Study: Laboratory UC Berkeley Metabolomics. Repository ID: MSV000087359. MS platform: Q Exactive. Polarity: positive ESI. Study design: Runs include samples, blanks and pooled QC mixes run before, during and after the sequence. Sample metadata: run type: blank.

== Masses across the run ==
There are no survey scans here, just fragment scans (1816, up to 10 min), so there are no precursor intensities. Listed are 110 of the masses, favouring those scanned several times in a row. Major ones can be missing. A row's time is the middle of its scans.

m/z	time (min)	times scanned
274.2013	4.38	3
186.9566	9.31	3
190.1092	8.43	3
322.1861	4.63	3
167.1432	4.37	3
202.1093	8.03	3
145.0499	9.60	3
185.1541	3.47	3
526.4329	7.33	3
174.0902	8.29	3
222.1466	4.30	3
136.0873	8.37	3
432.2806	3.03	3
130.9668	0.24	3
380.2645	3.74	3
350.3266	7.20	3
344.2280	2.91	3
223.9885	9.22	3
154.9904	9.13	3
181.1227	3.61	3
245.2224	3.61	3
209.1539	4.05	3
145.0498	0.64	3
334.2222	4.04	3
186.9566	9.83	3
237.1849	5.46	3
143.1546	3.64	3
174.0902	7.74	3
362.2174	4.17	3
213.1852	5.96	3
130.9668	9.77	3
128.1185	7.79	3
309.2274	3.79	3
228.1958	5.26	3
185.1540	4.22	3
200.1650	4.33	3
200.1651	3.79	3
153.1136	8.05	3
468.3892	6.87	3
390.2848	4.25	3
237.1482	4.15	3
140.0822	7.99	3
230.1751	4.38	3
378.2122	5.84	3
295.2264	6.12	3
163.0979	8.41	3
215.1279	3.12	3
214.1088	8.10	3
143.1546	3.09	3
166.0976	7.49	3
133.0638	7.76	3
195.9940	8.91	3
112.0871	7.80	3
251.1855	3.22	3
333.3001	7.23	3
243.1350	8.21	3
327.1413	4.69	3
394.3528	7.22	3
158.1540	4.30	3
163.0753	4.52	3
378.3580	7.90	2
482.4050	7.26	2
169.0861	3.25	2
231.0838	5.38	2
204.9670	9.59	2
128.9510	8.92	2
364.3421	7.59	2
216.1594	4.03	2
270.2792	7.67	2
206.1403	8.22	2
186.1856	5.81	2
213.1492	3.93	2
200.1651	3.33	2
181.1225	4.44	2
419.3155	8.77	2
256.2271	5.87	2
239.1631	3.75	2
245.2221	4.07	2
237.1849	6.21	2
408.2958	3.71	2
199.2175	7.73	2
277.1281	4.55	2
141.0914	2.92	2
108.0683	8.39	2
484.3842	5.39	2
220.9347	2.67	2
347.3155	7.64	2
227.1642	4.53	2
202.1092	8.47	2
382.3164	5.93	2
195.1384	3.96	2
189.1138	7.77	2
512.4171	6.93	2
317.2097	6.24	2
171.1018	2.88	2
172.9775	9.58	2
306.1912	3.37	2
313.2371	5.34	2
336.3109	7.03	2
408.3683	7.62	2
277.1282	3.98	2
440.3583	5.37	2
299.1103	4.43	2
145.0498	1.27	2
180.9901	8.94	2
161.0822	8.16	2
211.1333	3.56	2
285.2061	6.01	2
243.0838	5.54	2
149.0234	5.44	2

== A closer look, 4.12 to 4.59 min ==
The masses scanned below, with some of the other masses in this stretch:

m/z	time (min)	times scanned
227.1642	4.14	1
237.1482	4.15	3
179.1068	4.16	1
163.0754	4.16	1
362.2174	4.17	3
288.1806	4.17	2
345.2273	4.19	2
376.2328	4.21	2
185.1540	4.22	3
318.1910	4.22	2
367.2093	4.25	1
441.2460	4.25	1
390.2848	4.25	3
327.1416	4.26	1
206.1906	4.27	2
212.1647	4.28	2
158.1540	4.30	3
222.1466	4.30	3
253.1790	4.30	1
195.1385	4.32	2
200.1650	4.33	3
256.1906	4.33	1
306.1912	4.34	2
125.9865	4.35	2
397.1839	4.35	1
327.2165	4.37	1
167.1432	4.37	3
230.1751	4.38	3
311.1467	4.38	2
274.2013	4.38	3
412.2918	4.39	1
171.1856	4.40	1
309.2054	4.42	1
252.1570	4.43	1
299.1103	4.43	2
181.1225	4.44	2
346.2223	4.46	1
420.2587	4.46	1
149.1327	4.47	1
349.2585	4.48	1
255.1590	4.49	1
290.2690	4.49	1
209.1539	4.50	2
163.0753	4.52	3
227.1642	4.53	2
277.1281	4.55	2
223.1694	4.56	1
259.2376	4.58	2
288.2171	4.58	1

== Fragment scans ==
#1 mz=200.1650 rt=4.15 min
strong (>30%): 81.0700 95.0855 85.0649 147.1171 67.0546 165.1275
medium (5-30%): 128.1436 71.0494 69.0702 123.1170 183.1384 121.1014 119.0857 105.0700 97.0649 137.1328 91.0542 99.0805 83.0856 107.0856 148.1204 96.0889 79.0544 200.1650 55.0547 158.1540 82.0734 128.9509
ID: The ion is C11H22NO2+.
Peak formulas, by exact mass: m/z 200.1650 C11H22NO2+ precursor | m/z 183.1384 C11H19O2+ (loss of NH3) | m/z 165.1275 C11H17O+ (loss of H2O + NH3) | m/z 158.1540 C9H20NO+ (loss of C2H2O) | m/z 147.1171 C11H15+ (loss of 2 H2O + NH3) | m/z 137.1328 C10H17+ (loss of CH5NO2) | m/z 128.1436 C8H18N+ (loss of C3H4O2) | m/z 123.1170 C9H15+ (loss of C2H7NO2) | m/z 121.1014 C9H13+ | m/z 119.0857 C9H11+ | m/z 107.0856 C8H11+ | m/z 105.0700 C8H9+ | m/z 99.0805 C6H11O+ (loss of C5H11NO) | m/z 97.0649 C6H9O+ (loss of C5H13NO) | m/z 95.0855 C7H11+ (loss of C4H11NO2) | m/z 91.0542 C7H7+ | m/z 85.0649 C5H9O+ (loss of C6H13NO) | m/z 83.0856 C6H11+ (loss of C5H11NO2) | m/z 81.0700 C6H9+ (loss of C5H13NO2) | m/z 79.0544 C6H7+ | m/z 71.0494 C4H7O+ (loss of C7H15NO) | m/z 69.0702 C5H9+ (loss of C6H13NO2) | m/z 67.0546 C5H7+ (loss of C6H15NO2) | m/z 55.0547 C4H7+ (loss of C7H15NO2)

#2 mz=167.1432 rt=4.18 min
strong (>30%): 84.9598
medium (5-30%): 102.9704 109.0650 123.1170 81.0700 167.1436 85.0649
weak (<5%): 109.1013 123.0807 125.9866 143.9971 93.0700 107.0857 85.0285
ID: Likely formula C11H18O ([M+H]+, ion C11H19O+). Some main peaks are unassigned, so the spectrum may be mixed.

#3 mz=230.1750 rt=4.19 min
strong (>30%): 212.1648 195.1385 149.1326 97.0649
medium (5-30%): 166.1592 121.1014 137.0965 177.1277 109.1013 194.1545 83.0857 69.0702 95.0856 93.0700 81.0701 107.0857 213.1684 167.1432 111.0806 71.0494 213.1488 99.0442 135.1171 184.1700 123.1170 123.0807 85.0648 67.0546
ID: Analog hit: Dodecanedioic acid | O=C(O)CCCCCCCCCCC(=O)O | [M+H]+ | delta -0.9840 | +HN -O. (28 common, 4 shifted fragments) That gives C12H23NO3 ([M+H]+). The link is tentative.
Peak formulas, by exact mass: m/z 213.1488 C12H21O3+ (loss of NH3) | m/z 212.1648 C12H22NO2+ (loss of H2O) | m/z 195.1385 C12H19O2+ (loss of H2O + NH3) | m/z 194.1545 C12H20NO+ (loss of 2 H2O) | m/z 184.1700 C11H22NO+ (loss of CH2O2) | m/z 177.1277 C12H17O+ (loss of 2 H2O + NH3) | m/z 167.1432 C11H19O+ (loss of CH5NO2) | m/z 166.1592 C11H20N+ (loss of CH2O2 + H2O) | m/z 149.1326 C11H17+ | m/z 135.1171 C10H15+ | m/z 123.1170 C9H15+ (loss of C3H9NO3) | m/z 121.1014 C9H13+ | m/z 111.0806 C7H11O+ (loss of C5H13NO2) | m/z 109.1013 C8H13+ (loss of C4H11NO3) | m/z 107.0857 C8H11+ | m/z 97.0649 C6H9O+ (loss of C6H15NO2) | m/z 95.0856 C7H11+ (loss of C5H13NO3) | m/z 93.0700 C7H9+ | m/z 85.0648 C5H9O+ (loss of C7H15NO2) | m/z 83.0857 C6H11+ (loss of C6H13NO3) | m/z 81.0701 C6H9+ (loss of C6H15NO3) | m/z 71.0494 C4H7O+ (loss of C8H17NO2) | m/z 69.0702 C5H9+ (loss of C7H15NO3) | m/z 67.0546 C5H7+ (loss of C7H17NO3)

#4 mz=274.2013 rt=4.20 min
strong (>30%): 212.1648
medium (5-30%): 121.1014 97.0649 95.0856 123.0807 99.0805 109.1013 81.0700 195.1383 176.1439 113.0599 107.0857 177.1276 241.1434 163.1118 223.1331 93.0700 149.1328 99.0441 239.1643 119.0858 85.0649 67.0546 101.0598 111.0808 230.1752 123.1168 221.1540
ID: The ion is C14H28NO4+.
Peak formulas, by exact mass: m/z 239.1643 C14H23O3+ (loss of H2O + NH3) | m/z 230.1752 C12H24NO3+ (loss of C2H4O) | m/z 221.1540 C14H21O2+ (loss of 2 H2O + NH3) | m/z 212.1648 C12H22NO2+ (loss of C2H6O2) | m/z 195.1383 C12H19O2+ | m/z 177.1276 C12H17O+ | m/z 176.1439 C12H18N+ | m/z 163.1118 C11H15O+ | m/z 149.1328 C11H17+ | m/z 123.1168 C9H15+ (loss of C5H13NO4) | m/z 123.0807 C8H11O+ | m/z 121.1014 C9H13+ | m/z 119.0858 C9H11+ | m/z 113.0599 C6H9O2+ (loss of C8H19NO2) | m/z 111.0808 C7H11O+ (loss of C7H17NO3) | m/z 109.1013 C8H13+ (loss of C6H15NO4) | m/z 107.0857 C8H11+ | m/z 101.0598 C5H9O2+ (loss of C9H19NO2) | m/z 99.0805 C6H11O+ (loss of C8H17NO3) | m/z 99.0441 C5H7O2+ (loss of C9H21NO2) | m/z 97.0649 C6H9O+ (loss of C8H19NO3) | m/z 95.0856 C7H11+ (loss of C7H17NO4) | m/z 93.0700 C7H9+ | m/z 85.0649 C5H9O+ (loss of C9H19NO3) | m/z 81.0700 C6H9+ (loss of C8H19NO4) | m/z 67.0546 C5H7+

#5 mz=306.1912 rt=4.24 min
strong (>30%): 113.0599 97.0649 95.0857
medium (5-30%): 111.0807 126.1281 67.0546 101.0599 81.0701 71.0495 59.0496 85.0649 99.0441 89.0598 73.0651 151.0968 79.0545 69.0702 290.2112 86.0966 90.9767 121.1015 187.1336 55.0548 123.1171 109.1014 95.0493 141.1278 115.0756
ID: The ion is C14H28NO6+.
Peak formulas, by exact mass: m/z 187.1336 C10H19O3+ (loss of C4H9NO3) | m/z 151.0968 C6H15O4+ (loss of C8H13NO2) | m/z 141.1278 C9H17O+ (loss of C5H11NO5) | m/z 123.1171 C9H15+ (loss of C5H13NO6) | m/z 121.1015 C9H13+ | m/z 115.0756 C6H11O2+ (loss of C8H17NO4) | m/z 113.0599 C6H9O2+ (loss of C8H19NO4) | m/z 111.0807 C7H11O+ (loss of C7H17NO5) | m/z 109.1014 C8H13+ (loss of C6H15NO6) | m/z 101.0599 C5H9O2+ | m/z 99.0441 C5H7O2+ | m/z 97.0649 C6H9O+ | m/z 95.0857 C7H11+ | m/z 95.0493 C6H7O+ | m/z 89.0598 C4H9O2+ | m/z 85.0649 C5H9O+ | m/z 81.0701 C6H9+ | m/z 79.0545 C6H7+ | m/z 73.0651 C4H9O+ | m/z 71.0495 C4H7O+ | m/z 69.0702 C5H9+ | m/z 67.0546 C5H7+ | m/z 59.0496 C3H7O+ | m/z 55.0548 C4H7+

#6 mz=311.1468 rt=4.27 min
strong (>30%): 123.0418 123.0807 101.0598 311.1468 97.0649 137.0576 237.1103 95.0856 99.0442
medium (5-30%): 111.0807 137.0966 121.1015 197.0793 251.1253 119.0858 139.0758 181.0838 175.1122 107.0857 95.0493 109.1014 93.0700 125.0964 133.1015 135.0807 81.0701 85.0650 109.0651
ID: Best ion formula, uncertain: C14H24NaO6+.
Peak formulas, by exact mass: m/z 311.1468 C14H24NaO6+ precursor | m/z 251.1253 C12H20NaO4+ (loss of C2H4O2) | m/z 237.1103 C11H18NaO4+ (loss of C3H6O2) | m/z 197.0793 C8H14NaO4+ (loss of C6H10O2) | m/z 181.0838 C8H14NaO3+ (loss of C6H10O3) | m/z 175.1122 C12H15O+ | m/z 139.0758 C8H11O2+ (loss of C6H13NaO4) | m/z 137.0966 C9H13O+ (loss of C5H11NaO5) | m/z 137.0576 C6H10NaO2+ (loss of C8H14O4) | m/z 135.0807 C9H11O+ | m/z 133.1015 C10H13+ | m/z 125.0964 C8H13O+ (loss of C6H11NaO5) | m/z 123.0807 C8H11O+ (loss of C6H13NaO5) | m/z 123.0418 C5H8NaO2+ (loss of C9H16O4) | m/z 121.1015 C9H13+ (loss of C5H11NaO6) | m/z 119.0858 C9H11+ | m/z 111.0807 C7H11O+ | m/z 109.1014 C8H13+ | m/z 109.0651 C7H9O+ | m/z 107.0857 C8H11+ | m/z 101.0598 C5H9O2+ | m/z 99.0442 C5H7O2+ | m/z 97.0649 C6H9O+ | m/z 95.0856 C7H11+ | m/z 95.0493 C6H7O+ | m/z 93.0700 C7H9+ | m/z 85.0650 C5H9O+ | m/z 81.0701 C6H9+

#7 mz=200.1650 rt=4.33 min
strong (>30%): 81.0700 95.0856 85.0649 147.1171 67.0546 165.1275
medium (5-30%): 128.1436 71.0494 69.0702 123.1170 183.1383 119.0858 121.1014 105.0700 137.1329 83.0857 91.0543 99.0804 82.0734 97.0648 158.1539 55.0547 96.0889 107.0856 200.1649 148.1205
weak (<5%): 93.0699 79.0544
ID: The ion is C11H22NO2+.
Peak formulas, by exact mass: m/z 200.1649 C11H22NO2+ precursor | m/z 183.1383 C11H19O2+ (loss of NH3) | m/z 165.1275 C11H17O+ (loss of H2O + NH3) | m/z 158.1539 C9H20NO+ (loss of C2H2O) | m/z 147.1171 C11H15+ (loss of 2 H2O + NH3) | m/z 137.1329 C10H17+ (loss of CH5NO2) | m/z 128.1436 C8H18N+ (loss of C3H4O2) | m/z 123.1170 C9H15+ (loss of C2H7NO2) | m/z 121.1014 C9H13+ | m/z 119.0858 C9H11+ | m/z 107.0856 C8H11+ | m/z 105.0700 C8H9+ | m/z 99.0804 C6H11O+ (loss of C5H11NO) | m/z 97.0648 C6H9O+ (loss of C5H13NO) | m/z 95.0856 C7H11+ (loss of C4H11NO2) | m/z 93.0699 C7H9+ | m/z 91.0543 C7H7+ | m/z 85.0649 C5H9O+ (loss of C6H13NO) | m/z 83.0857 C6H11+ (loss of C5H11NO2) | m/z 81.0700 C6H9+ (loss of C5H13NO2) | m/z 79.0544 C6H7+ | m/z 71.0494 C4H7O+ (loss of C7H15NO) | m/z 69.0702 C5H9+ (loss of C6H13NO2) | m/z 67.0546 C5H7+ (loss of C6H15NO2) | m/z 55.0547 C4H7+ (loss of C7H15NO2)

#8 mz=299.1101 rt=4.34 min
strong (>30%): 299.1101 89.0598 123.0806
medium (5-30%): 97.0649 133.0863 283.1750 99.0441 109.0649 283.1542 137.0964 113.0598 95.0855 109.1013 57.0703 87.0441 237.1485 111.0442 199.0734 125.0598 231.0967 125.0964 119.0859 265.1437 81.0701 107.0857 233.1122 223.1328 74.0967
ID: Best ion formula, uncertain: C12H20NaO7+. This spectrum alone may not be enough to confirm it.
Peak formulas, by exact mass: m/z 299.1101 C12H20NaO7+ precursor | m/z 137.0964 C9H13O+ (loss of C3H7NaO6) | m/z 133.0863 C6H13O3+ (loss of C6H7NaO4) | m/z 125.0964 C8H13O+ (loss of C4H7NaO6) | m/z 125.0598 C7H9O2+ (loss of C5H11NaO5) | m/z 123.0806 C8H11O+ (loss of C4H9NaO6) | m/z 119.0859 C9H11+ | m/z 113.0598 C6H9O2+ (loss of C6H11NaO5) | m/z 111.0442 C6H7O2+ (loss of C6H13NaO5) | m/z 109.1013 C8H13+ (loss of C4H7NaO7) | m/z 109.0649 C7H9O+ (loss of C5H11NaO6) | m/z 107.0857 C8H11+ (loss of C4H9NaO7) | m/z 99.0441 C5H7O2+ | m/z 97.0649 C6H9O+ | m/z 95.0855 C7H11+ | m/z 89.0598 C4H9O2+ | m/z 87.0441 C4H7O2+ | m/z 81.0701 C6H9+ | m/z 57.0703 C4H9+
Structure candidates for C12H20O7 [M+Na]+, most likely first: Triethyl citrate, CCOC(=O)CC(O)(CC(=O)OCC)C(=O)OCC (0.44) | none of these (0.56)

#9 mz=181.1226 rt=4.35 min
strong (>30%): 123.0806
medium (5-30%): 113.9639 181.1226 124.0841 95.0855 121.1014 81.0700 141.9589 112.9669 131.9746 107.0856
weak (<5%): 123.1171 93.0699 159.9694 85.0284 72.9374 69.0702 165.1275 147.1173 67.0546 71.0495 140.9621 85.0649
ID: Best ion formula, uncertain: C11H17O2+. May be an in-source fragment.
Peak formulas, by exact mass: m/z 181.1226 C11H17O2+ precursor | m/z 123.1171 C9H15+ (loss of C2H2O2) | m/z 123.0806 C8H11O+ (loss of C3H6O) | m/z 121.1014 C9H13+ (loss of C2H4O2) | m/z 107.0856 C8H11+ (loss of C3H6O2) | m/z 95.0855 C7H11+ (loss of C4H6O2) | m/z 93.0699 C7H9+ (loss of C4H8O2) | m/z 81.0700 C6H9+ (loss of C5H8O2)

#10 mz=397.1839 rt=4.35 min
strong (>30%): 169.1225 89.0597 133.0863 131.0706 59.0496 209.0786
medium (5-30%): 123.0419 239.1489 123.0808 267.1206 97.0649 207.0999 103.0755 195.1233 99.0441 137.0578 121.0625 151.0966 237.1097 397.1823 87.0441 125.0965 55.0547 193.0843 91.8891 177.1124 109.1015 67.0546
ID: Small ions: 169.1225 C10H17O2+, 151.0966 C6H15O4+, 133.0863 C6H13O3+, 131.0706 C6H11O3+, 125.0965 C8H13O+, 123.0808 C8H11O+, 109.1015 C8H13+, 103.0755 C5H11O2+, 99.0441 C5H7O2+, 97.0649 C6H9O+, 89.0597 C4H9O2+, 87.0441 C4H7O2+, 67.0546 C5H7+, 59.0496 C3H7O+, 55.0547 C4H7+. Possible markers: 133.0863 (polyethylene glycol unit), 89.0597 (polyethylene glycol unit). Formula candidates: C18H30NaO8+ 0.13. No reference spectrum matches.

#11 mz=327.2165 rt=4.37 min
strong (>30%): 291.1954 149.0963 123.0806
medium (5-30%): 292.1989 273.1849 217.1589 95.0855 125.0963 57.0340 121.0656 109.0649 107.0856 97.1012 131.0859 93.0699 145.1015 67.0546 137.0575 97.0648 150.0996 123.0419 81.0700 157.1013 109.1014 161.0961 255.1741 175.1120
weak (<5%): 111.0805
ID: Likely formula C18H30O5 ([M+H]+, ion C18H31O5+).
Peak formulas, by exact mass: m/z 291.1954 C18H27O3+ (loss of 2 H2O) | m/z 273.1849 C18H25O2+ (loss of 3 H2O) | m/z 255.1741 C18H23O+ | m/z 217.1589 C15H21O+ | m/z 175.1120 C12H15O+ | m/z 161.0961 C11H13O+ | m/z 157.1013 C12H13+ | m/z 149.0963 C10H13O+ (loss of C8H18O4) | m/z 145.1015 C11H13+ | m/z 131.0859 C10H11+ | m/z 125.0963 C8H13O+ | m/z 123.0806 C8H11O+ | m/z 121.0656 C8H9O+ | m/z 111.0805 C7H11O+ | m/z 109.1014 C8H13+ | m/z 109.0649 C7H9O+ | m/z 107.0856 C8H11+ | m/z 97.1012 C7H13+ | m/z 97.0648 C6H9O+ | m/z 95.0855 C7H11+ | m/z 93.0699 C7H9+ | m/z 81.0700 C6H9+ | m/z 67.0546 C5H7+ | m/z 57.0340 C3H5O+

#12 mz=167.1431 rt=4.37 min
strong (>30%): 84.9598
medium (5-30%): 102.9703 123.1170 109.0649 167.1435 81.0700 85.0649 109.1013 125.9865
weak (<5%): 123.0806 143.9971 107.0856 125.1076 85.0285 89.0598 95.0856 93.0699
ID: Likely formula C11H18O ([M+H]+, ion C11H19O+). Some main peaks are unassigned, so the spectrum may be mixed.

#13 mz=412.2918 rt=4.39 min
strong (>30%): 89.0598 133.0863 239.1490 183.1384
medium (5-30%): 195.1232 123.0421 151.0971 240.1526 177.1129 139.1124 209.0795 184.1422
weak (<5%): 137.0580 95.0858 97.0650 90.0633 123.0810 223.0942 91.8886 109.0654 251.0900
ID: Small ions: 151.0971 C6H15O4+, 139.1124 C9H15O+, 133.0863 C6H13O3+, 89.0598 C4H9O2+. Possible markers: 133.0863 (polyethylene glycol unit), 89.0598 (polyethylene glycol unit). No confident formula. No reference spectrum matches.

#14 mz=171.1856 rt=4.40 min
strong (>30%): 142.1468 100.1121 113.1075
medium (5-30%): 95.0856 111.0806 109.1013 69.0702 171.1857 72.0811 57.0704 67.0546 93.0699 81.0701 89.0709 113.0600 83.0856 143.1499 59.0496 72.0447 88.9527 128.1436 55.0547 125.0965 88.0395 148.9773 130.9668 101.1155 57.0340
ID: Likely formula C10H22N2 ([M+H]+, ion C10H23N2+).
Peak formulas, by exact mass: m/z 171.1857 C10H23N2+ precursor | m/z 128.1436 C8H18N+ (loss of C2H5N) | m/z 113.1075 C6H13N2+ (loss of C4H10) | m/z 100.1121 C6H14N+ (loss of C4H9N) | m/z 93.0699 C7H9+ | m/z 83.0856 C6H11+ (loss of C4H12N2) | m/z 81.0701 C6H9+ | m/z 72.0811 C4H10N+ (loss of C6H13N) | m/z 69.0702 C5H9+ (loss of C5H14N2) | m/z 67.0546 C5H7+ | m/z 57.0704 C4H9+ (loss of C6H14N2) | m/z 55.0547 C4H7+ (loss of C6H16N2)

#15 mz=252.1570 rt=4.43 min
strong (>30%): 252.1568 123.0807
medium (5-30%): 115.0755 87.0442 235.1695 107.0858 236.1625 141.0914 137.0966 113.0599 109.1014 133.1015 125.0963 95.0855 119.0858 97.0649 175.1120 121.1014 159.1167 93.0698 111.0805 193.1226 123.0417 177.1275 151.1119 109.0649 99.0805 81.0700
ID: This mass peaks at the same time as that of scan 3, and together they fit one molecule, C12H23NO3, as [M+H]+ there and [M+Na]+ here. The ion is then C12H23NNaO3+.
Peak formulas, by exact mass: m/z 252.1568 C12H23NNaO3+ precursor | m/z 193.1226 C12H17O2+ | m/z 177.1275 C12H17O+ | m/z 175.1120 C12H15O+ | m/z 159.1167 C12H15+ | m/z 151.1119 C10H15O+ | m/z 141.0914 C8H13O2+ (loss of C4H10NNaO) | m/z 137.0966 C9H13O+ | m/z 133.1015 C10H13+ | m/z 125.0963 C8H13O+ (loss of C4H10NNaO2) | m/z 123.0807 C8H11O+ | m/z 123.0417 C5H8NaO2+ (loss of C7H15NO) | m/z 121.1014 C9H13+ | m/z 119.0858 C9H11+ | m/z 115.0755 C6H11O2+ (loss of C6H12NNaO) | m/z 113.0599 C6H9O2+ (loss of C6H14NNaO) | m/z 111.0805 C7H11O+ (loss of C5H12NNaO2) | m/z 109.1014 C8H13+ (loss of C4H10NNaO3) | m/z 109.0649 C7H9O+ | m/z 107.0858 C8H11+ | m/z 99.0805 C6H11O+ (loss of C6H12NNaO2) | m/z 97.0649 C6H9O+ (loss of C6H14NNaO2) | m/z 95.0855 C7H11+ (loss of C5H12NNaO3) | m/z 93.0698 C7H9+ | m/z 87.0442 C4H7O2+ (loss of C8H16NNaO) | m/z 81.0700 C6H9+ (loss of C6H14NNaO3)

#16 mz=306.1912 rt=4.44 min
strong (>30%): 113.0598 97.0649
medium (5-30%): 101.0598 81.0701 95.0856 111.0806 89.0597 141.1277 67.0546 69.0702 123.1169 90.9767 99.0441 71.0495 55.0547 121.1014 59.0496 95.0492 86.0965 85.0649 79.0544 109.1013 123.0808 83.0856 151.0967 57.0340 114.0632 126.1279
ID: Likely formula C14H24O6 ([M+NH4]+, ion C14H28NO6+).
Peak formulas, by exact mass: m/z 151.0967 C6H15O4+ (loss of C8H13NO2) | m/z 141.1277 C9H17O+ (loss of C5H11NO5) | m/z 123.1169 C9H15+ (loss of C5H13NO6) | m/z 123.0808 C8H11O+ | m/z 121.1014 C9H13+ | m/z 113.0598 C6H9O2+ (loss of C8H19NO4) | m/z 111.0806 C7H11O+ (loss of C7H17NO5) | m/z 109.1013 C8H13+ (loss of C6H15NO6) | m/z 101.0598 C5H9O2+ | m/z 99.0441 C5H7O2+ | m/z 97.0649 C6H9O+ | m/z 95.0856 C7H11+ | m/z 95.0492 C6H7O+ | m/z 89.0597 C4H9O2+ | m/z 85.0649 C5H9O+ | m/z 83.0856 C6H11+ | m/z 81.0701 C6H9+ | m/z 79.0544 C6H7+ | m/z 71.0495 C4H7O+ | m/z 69.0702 C5H9+ | m/z 67.0546 C5H7+ | m/z 59.0496 C3H7O+ | m/z 57.0340 C3H5O+ | m/z 55.0547 C4H7+

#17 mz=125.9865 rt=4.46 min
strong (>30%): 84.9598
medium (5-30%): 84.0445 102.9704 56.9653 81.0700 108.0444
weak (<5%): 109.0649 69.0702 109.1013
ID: Probably not a sample metabolite as such: calcium adduct ion, CaC3H4NO2+.

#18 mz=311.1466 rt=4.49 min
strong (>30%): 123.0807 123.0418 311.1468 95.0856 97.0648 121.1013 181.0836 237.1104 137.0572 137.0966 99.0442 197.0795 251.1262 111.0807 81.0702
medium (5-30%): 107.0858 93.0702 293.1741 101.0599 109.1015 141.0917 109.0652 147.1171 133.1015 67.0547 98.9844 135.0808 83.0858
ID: Comes out with scan 16, and the two masses fit one molecule, C14H24O6, as [M+NH4]+ there and [M+Na]+ here. So this ion is probably C14H24NaO6+.
Peak formulas, by exact mass: m/z 311.1468 C14H24NaO6+ precursor | m/z 251.1262 C12H20NaO4+ (loss of C2H4O2) | m/z 237.1104 C11H18NaO4+ (loss of C3H6O2) | m/z 197.0795 C8H14NaO4+ (loss of C6H10O2) | m/z 181.0836 C8H14NaO3+ (loss of C6H10O3) | m/z 147.1171 C11H15+ | m/z 141.0917 C8H13O2+ (loss of C6H11NaO4) | m/z 137.0966 C9H13O+ (loss of C5H11NaO5) | m/z 137.0572 C6H10NaO2+ (loss of C8H14O4) | m/z 135.0808 C9H11O+ | m/z 133.1015 C10H13+ | m/z 123.0807 C8H11O+ (loss of C6H13NaO5) | m/z 123.0418 C5H8NaO2+ (loss of C9H16O4) | m/z 121.1013 C9H13+ (loss of C5H11NaO6) | m/z 111.0807 C7H11O+ | m/z 109.1015 C8H13+ | m/z 109.0652 C7H9O+ | m/z 107.0858 C8H11+ | m/z 101.0599 C5H9O2+ | m/z 99.0442 C5H7O2+ | m/z 97.0648 C6H9O+ | m/z 95.0856 C7H11+ | m/z 93.0702 C7H9+ | m/z 83.0858 C6H11+ | m/z 81.0702 C6H9+ | m/z 67.0547 C5H7+

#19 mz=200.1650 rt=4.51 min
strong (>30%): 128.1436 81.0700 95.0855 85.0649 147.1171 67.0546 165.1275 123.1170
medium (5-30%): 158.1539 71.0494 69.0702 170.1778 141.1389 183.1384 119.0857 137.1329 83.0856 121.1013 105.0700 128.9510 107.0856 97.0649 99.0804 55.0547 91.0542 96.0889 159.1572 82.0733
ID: Best ion formula, uncertain: C11H22NO2+. This scan alone may not settle the call.
Peak formulas, by exact mass: m/z 183.1384 C11H19O2+ (loss of NH3) | m/z 165.1275 C11H17O+ (loss of H2O + NH3) | m/z 158.1539 C9H20NO+ (loss of C2H2O) | m/z 147.1171 C11H15+ (loss of 2 H2O + NH3) | m/z 137.1329 C10H17+ (loss of CH5NO2) | m/z 123.1170 C9H15+ (loss of C2H7NO2) | m/z 121.1013 C9H13+ | m/z 119.0857 C9H11+ | m/z 107.0856 C8H11+ | m/z 105.0700 C8H9+ | m/z 99.0804 C6H11O+ (loss of C5H11NO) | m/z 97.0649 C6H9O+ (loss of C5H13NO) | m/z 95.0855 C7H11+ (loss of C4H11NO2) | m/z 91.0542 C7H7+ | m/z 85.0649 C5H9O+ (loss of C6H13NO) | m/z 83.0856 C6H11+ (loss of C5H11NO2) | m/z 81.0700 C6H9+ (loss of C5H13NO2) | m/z 71.0494 C4H7O+ (loss of C7H15NO) | m/z 69.0702 C5H9+ (loss of C6H13NO2) | m/z 67.0546 C5H7+ (loss of C6H15NO2) | m/z 55.0547 C4H7+ (loss of C7H15NO2)

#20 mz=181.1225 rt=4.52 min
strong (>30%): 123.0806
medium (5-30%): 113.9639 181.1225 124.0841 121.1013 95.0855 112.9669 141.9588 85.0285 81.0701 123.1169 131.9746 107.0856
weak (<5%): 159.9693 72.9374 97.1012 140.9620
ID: Best ion formula, uncertain: C11H17O2+. This spectrum alone may not be enough to confirm it.
Peak formulas, by exact mass: m/z 181.1225 C11H17O2+ precursor | m/z 123.1169 C9H15+ (loss of C2H2O2) | m/z 123.0806 C8H11O+ (loss of C3H6O) | m/z 121.1013 C9H13+ (loss of C2H4O2) | m/z 107.0856 C8H11+ (loss of C3H6O2) | m/z 95.0855 C7H11+ (loss of C4H6O2) | m/z 85.0285 C4H5O2+ (loss of C7H12) | m/z 81.0701 C6H9+ (loss of C5H8O2)

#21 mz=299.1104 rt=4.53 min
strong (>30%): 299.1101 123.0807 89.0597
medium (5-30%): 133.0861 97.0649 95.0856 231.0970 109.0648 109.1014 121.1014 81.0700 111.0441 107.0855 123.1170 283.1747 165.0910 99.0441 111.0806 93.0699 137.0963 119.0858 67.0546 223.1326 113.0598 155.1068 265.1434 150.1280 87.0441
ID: [M+Na]+ of C12H20O7, probably Triethyl citrate, CCOC(=O)CC(O)(CC(=O)OCC)C(=O)OCC. Likely class: Carboxylic acids and derivatives. This ion alone may not settle the call.
Peak formulas, by exact mass: m/z 299.1101 C12H20NaO7+ precursor | m/z 165.0910 C10H13O2+ | m/z 155.1068 C9H15O2+ (loss of C3H5NaO5) | m/z 137.0963 C9H13O+ (loss of C3H7NaO6) | m/z 133.0861 C6H13O3+ (loss of C6H7NaO4) | m/z 123.1170 C9H15+ (loss of C3H5NaO7) | m/z 123.0807 C8H11O+ (loss of C4H9NaO6) | m/z 121.1014 C9H13+ (loss of C3H7NaO7) | m/z 119.0858 C9H11+ | m/z 113.0598 C6H9O2+ (loss of C6H11NaO5) | m/z 111.0806 C7H11O+ (loss of C5H9NaO6) | m/z 111.0441 C6H7O2+ (loss of C6H13NaO5) | m/z 109.1014 C8H13+ (loss of C4H7NaO7) | m/z 109.0648 C7H9O+ (loss of C5H11NaO6) | m/z 107.0855 C8H11+ (loss of C4H9NaO7) | m/z 99.0441 C5H7O2+ | m/z 97.0649 C6H9O+ | m/z 95.0856 C7H11+ | m/z 93.0699 C7H9+ | m/z 89.0597 C4H9O2+ (*CC(=O)OCC) | m/z 87.0441 C4H7O2+ (*CC(=O)OCC) | m/z 81.0700 C6H9+ | m/z 67.0546 C5H7+

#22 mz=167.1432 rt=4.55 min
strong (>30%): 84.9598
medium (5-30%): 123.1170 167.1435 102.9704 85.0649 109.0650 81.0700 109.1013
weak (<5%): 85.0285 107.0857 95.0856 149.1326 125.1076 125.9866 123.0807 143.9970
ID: The ion is C11H19O+. Some main peaks are unassigned, so the spectrum may be mixed.

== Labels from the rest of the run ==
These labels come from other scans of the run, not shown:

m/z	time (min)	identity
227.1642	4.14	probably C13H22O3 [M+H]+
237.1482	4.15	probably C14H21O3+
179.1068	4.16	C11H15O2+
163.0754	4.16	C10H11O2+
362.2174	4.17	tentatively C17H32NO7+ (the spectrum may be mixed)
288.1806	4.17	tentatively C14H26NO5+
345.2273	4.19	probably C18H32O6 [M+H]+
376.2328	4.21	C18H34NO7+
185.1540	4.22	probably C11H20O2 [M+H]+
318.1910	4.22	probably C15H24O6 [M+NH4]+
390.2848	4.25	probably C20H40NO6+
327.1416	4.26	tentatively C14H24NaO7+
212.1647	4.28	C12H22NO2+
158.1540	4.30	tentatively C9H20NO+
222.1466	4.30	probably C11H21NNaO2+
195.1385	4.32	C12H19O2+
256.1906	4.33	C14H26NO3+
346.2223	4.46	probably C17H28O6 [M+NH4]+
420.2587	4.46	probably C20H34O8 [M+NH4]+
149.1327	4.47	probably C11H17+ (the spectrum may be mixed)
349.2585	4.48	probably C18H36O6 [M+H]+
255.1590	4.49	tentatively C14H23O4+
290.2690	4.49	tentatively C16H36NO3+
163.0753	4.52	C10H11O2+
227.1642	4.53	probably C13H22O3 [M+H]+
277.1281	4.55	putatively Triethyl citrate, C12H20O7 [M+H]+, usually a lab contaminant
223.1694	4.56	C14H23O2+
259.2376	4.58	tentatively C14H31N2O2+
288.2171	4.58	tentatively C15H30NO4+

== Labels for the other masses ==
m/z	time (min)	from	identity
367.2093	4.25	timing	probably [M+Na]+ of the molecule that gives 345.2273 (C18H32O6)
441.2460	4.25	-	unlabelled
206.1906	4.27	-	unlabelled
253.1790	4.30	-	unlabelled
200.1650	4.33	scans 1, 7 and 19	C11H22NO2+
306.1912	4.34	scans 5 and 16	probably C14H24O6 [M+NH4]+
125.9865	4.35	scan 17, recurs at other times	probably a calcium adduct ion (perhaps background, or a peak's tail)
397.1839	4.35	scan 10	unlabelled
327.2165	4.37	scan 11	probably C18H30O5 [M+H]+
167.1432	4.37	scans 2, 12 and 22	probably C11H18O [M+H]+ (the spectrum may be mixed)
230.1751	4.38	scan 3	probably C12H23NO3 [M+H]+
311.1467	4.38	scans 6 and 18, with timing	probably [M+Na]+ of the molecule that gives 306.1912 (C14H24O6)
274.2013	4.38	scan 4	C14H28NO4+
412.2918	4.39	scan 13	unlabelled
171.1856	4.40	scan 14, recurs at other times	probably C10H22N2 [M+H]+ (perhaps background, or a peak's tail)
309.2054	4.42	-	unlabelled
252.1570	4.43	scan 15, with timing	probably [M+Na]+ of the molecule that gives 230.1751 (C12H23NO3)
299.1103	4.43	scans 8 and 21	likely Triethyl citrate, C12H20O7 [M+Na]+, usually a lab contaminant
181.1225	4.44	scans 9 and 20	tentatively C11H17O2+
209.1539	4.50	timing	probably [M+H-H2O]+ of the molecule that gives 227.1642 (C13H22O3)

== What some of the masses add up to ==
- At 4.19 min, 2 masses probably come from one molecule, C18H32O6: 345.2273 [M+H]+ and 367.2093 [M+Na]+.
- At 4.34 min, 2 masses probably come from one molecule, C14H24O6: 306.1912 [M+NH4]+ and 311.1467 [M+Na]+.
- At 4.38 min, 2 masses probably come from one molecule, C12H23NO3: 230.1751 [M+H]+ and 252.1570 [M+Na]+.
- At 4.53 min, 2 masses probably come from one molecule, C13H22O3: 227.1642 [M+H]+ and 209.1539 [M+H-H2O]+.